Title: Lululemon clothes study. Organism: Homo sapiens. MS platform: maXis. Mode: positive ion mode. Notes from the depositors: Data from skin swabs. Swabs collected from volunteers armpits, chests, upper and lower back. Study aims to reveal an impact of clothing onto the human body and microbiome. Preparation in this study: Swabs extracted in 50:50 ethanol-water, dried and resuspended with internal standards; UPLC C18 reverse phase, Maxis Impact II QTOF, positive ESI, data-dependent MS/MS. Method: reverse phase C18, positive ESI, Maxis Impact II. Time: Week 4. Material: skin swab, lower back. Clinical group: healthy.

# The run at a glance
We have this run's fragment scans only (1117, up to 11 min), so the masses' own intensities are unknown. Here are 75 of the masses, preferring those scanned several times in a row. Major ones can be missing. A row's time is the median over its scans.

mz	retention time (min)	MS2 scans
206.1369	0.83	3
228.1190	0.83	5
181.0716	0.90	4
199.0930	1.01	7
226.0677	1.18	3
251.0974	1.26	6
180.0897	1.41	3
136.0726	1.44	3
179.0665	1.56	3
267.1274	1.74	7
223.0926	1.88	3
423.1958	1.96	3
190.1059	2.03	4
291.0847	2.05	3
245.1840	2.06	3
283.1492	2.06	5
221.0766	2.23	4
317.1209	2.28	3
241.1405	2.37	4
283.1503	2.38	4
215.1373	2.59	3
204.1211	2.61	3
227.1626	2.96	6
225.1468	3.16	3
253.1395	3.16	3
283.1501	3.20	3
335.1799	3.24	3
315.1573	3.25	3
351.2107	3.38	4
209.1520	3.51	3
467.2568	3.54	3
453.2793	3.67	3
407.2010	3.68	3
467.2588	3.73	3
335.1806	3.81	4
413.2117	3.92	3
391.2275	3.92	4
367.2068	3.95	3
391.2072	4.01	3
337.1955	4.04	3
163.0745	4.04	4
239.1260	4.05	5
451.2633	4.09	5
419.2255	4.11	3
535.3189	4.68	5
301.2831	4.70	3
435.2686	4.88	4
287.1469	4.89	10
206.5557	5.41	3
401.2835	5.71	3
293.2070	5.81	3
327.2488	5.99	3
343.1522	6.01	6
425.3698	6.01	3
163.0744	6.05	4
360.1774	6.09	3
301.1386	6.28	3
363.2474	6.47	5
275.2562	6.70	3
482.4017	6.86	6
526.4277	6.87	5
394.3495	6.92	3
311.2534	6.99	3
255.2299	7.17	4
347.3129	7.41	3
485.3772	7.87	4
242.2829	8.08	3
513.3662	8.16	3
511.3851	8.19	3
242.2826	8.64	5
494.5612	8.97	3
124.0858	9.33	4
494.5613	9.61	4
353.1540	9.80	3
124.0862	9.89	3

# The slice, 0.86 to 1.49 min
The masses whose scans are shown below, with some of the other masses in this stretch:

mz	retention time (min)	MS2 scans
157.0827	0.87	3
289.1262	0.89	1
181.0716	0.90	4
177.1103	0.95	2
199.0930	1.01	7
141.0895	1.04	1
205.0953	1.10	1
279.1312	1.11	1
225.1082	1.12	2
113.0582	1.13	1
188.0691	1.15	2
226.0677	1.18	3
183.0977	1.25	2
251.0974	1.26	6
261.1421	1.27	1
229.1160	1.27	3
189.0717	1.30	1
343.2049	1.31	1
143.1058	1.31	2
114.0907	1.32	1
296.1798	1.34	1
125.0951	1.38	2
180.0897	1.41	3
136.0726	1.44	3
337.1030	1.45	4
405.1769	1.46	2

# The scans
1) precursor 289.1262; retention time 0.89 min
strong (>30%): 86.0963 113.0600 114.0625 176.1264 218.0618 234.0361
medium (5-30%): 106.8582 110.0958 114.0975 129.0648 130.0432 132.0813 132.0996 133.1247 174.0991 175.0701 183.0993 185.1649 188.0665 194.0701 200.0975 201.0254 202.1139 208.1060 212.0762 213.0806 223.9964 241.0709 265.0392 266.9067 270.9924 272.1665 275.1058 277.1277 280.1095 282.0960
By mass alone: 132.0813 C9H10N+, 86.0963 C5H12N+. Often a marker: 86.0963 (leucine or isoleucine immonium); isomers are possible. Formula: undetermined. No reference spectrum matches.

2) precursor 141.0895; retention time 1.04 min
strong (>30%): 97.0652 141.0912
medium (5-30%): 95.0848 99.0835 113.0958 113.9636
Ion C8H13O2+, likely [M+H]+ of C8H12O2; structure open. Confidence 0.75.
Peak formulas, by exact mass: m/z 95.0848 C7H11+ | m/z 97.0652 C6H9O+ | m/z 113.0958 C7H13O+ | m/z 141.0912 precursor
Candidates for C8H12O2 [M+H]+, with the chance of each: 3,5,5-Trimethyl-1,2-cyclopentanedione, CC1CC(C)(C)C(=O)C1=O 0.28 | 4-oxo-oct-2-enal, CCCCC(=O)C=CC=O 0.04 | 3,3-dimethyl-4-propan-2-ylideneoxetan-2-one, CC(C)=C1OC(=O)C1(C)C 0.03 | none of these 0.65

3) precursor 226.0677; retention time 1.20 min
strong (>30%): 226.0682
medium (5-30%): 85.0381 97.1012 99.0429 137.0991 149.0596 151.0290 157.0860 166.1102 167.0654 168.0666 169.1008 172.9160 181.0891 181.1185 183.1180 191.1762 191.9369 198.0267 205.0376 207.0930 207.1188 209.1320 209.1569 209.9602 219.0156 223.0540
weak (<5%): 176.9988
By mass alone: 85.0381 C3H5N2O+. Formula: undetermined. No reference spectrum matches.

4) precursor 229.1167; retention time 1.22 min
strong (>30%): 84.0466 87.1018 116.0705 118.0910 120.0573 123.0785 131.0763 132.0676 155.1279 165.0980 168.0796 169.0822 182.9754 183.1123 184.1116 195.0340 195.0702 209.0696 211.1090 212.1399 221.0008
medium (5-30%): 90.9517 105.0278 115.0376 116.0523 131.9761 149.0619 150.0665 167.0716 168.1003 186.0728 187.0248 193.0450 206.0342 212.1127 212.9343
Ion formula C10H17N2O4+; adduct and structure open. This scan alone may not settle the call. Much of the strong signal is not assigned to this ion.

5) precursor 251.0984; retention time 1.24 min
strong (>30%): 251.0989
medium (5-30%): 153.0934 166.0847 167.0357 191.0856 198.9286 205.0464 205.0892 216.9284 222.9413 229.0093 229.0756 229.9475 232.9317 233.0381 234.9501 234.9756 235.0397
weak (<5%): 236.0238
Tentative composition C10H16N2NaO4+. Another ion of the same compound would help confirm this.

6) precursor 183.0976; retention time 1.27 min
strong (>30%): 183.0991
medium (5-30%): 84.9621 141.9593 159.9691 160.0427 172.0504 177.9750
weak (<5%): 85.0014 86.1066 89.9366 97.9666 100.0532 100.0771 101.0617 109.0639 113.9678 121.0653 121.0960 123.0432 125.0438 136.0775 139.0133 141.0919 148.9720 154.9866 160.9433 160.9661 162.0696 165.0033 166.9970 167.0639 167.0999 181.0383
Reads as inorganic or metal-containing ion. This scan alone may not settle the call. Confidence 0.78.

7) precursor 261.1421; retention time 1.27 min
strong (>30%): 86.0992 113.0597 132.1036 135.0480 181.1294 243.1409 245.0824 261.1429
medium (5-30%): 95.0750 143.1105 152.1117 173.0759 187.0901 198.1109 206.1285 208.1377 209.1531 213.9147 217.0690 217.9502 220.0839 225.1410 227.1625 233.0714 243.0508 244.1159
Tentative composition C11H21N2O5+. This scan alone may not settle the call. Much of the strong signal is not assigned to this ion.

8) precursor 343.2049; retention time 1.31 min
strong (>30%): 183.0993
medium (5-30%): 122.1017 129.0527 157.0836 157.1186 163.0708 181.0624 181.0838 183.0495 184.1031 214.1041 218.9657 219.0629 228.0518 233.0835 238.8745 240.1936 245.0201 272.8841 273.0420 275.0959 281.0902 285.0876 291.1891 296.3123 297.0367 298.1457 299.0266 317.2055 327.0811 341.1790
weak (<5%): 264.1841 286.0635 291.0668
Tentative composition C16H32NaO6+. This scan alone may not settle the call. Confidence 0.80.
Peak formulas, by exact mass: m/z 129.0527 C4H10NaO3+ | m/z 157.0836 C6H14NaO3+ | m/z 181.0838 C8H14NaO3+ | m/z 183.0993 C8H16NaO3+

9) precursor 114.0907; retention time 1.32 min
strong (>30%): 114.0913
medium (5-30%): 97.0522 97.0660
Tentative composition C6H12NO+.

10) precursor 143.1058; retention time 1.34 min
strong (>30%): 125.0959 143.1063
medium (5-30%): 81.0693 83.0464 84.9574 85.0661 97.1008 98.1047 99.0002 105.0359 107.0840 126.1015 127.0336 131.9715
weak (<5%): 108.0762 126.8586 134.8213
Ion C8H15O2+, likely [M+H]+ of C8H14O2; structure open. This scan alone may not settle the call. Confidence 0.80.
Peak formulas, by exact mass: m/z 81.0693 C6H9+ | m/z 85.0661 C5H9O+ | m/z 97.1008 C7H13+ | m/z 107.0840 C8H11+ | m/z 125.0959 C8H13O+ | m/z 143.1063 precursor
Candidates for C8H14O2 [M+H]+, with the chance of each: CCCC1CCCC(=O)O1 0.16 | 4,6-dimethyloxepan-2-one, CC1COC(=O)CC(C)C1 0.04 | 4,4-dimethyloxepan-2-one, CC1(C)CCCOC(=O)C1 0.03 | gamma-Octanolactone, CCCCC1CCC(=O)O1 0.03 | none of these 0.74

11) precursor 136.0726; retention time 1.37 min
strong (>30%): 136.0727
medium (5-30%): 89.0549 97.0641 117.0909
Tentative composition C3H10N3O3+. This scan alone may not settle the call.

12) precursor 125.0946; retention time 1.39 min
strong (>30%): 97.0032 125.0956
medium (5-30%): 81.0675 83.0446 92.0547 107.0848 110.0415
Appears at about the same time as scan 10, and together they fit one molecule, C8H14O2, as [M+H]+ there and [M+H-H2O]+ here. That would make the ion C8H13O+.

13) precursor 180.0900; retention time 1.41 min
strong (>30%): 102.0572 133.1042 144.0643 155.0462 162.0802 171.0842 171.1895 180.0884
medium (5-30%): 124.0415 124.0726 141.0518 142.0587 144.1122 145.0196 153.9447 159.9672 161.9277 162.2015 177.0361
Precursor loses H2O to 162.0802, HCl to 144.1122. Formula: undetermined. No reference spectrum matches.

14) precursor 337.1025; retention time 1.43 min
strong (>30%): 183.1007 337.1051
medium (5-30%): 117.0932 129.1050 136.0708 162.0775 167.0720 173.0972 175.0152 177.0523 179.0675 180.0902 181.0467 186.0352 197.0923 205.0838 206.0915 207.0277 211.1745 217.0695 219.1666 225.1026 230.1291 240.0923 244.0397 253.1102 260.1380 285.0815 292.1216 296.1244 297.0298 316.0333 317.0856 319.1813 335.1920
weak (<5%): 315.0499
[M+Na]+ of C18H18O5, probably Diethylene glycol dibenzoate, O=C(OCCOCCOC(=O)c1ccccc1)c1ccccc1. Another ion of the same compound would help confirm this. Confidence 0.82.
Peak formulas, by exact mass: m/z 167.0720 C9H11O3+ from *OCCOC(=O)c1ccccc1 | m/z 173.0972 C12H13O+ | m/z 177.0523 C8H10NaO3+ | m/z 179.0675 C8H12NaO3+ | m/z 181.0467 C7H10NaO4+ | m/z 197.0923 C12H14NaO+ | m/z 337.1051 precursor

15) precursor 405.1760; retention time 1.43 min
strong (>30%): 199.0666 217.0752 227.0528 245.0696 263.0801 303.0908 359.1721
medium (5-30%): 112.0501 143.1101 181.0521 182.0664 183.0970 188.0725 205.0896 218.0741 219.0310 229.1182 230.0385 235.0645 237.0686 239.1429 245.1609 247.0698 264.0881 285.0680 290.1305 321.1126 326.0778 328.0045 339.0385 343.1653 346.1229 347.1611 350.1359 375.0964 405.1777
Precursor loses CH2O2 to 359.1721. Tentative formulas, best first: C19H25N4O6+, score 0.24. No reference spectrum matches.

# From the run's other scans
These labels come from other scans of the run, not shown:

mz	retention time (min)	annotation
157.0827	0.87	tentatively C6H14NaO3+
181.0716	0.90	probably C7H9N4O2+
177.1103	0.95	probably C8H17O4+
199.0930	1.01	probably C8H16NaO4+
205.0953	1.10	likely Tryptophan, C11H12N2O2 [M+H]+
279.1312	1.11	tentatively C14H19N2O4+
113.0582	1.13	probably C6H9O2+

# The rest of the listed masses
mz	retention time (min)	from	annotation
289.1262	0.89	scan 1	unknown
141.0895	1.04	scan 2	probably C8H12O2 [M+H]+
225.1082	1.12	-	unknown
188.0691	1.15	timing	probably [M+H-NH3]+ of the molecule that gives 205.0953 (likely Tryptophan)
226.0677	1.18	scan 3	unknown
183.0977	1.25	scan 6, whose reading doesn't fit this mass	unknown
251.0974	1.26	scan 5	tentatively C10H16N2NaO4+
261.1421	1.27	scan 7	tentatively C11H21N2O5+ (the spectrum may be mixed)
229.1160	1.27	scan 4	probably C10H17N2O4+ (the spectrum may be mixed)
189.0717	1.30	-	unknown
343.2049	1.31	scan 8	tentatively C16H32NaO6+
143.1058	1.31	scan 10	probably C8H14O2 [M+H]+
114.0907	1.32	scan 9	tentatively C6H12NO+
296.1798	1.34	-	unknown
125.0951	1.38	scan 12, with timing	probably [M+H-H2O]+ of the molecule that gives 143.1058 (C8H14O2)
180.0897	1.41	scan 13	unknown
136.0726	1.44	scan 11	tentatively C3H10N3O3+
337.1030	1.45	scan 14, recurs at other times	likely Diethylene glycol dibenzoate, C18H18O5 [M+Na]+, usually a lab contaminant (perhaps background, or a peak's tail)
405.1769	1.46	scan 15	unknown

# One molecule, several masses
- At 1.10 min, 2 masses probably come from one molecule, likely Tryptophan (C11H12N2O2): 205.0953 [M+H]+ and 188.0691 [M+H-NH3]+.
- At 1.31 min, 2 masses probably come from one molecule, C8H14O2: 143.1058 [M+H]+ and 125.0951 [M+H-H2O]+.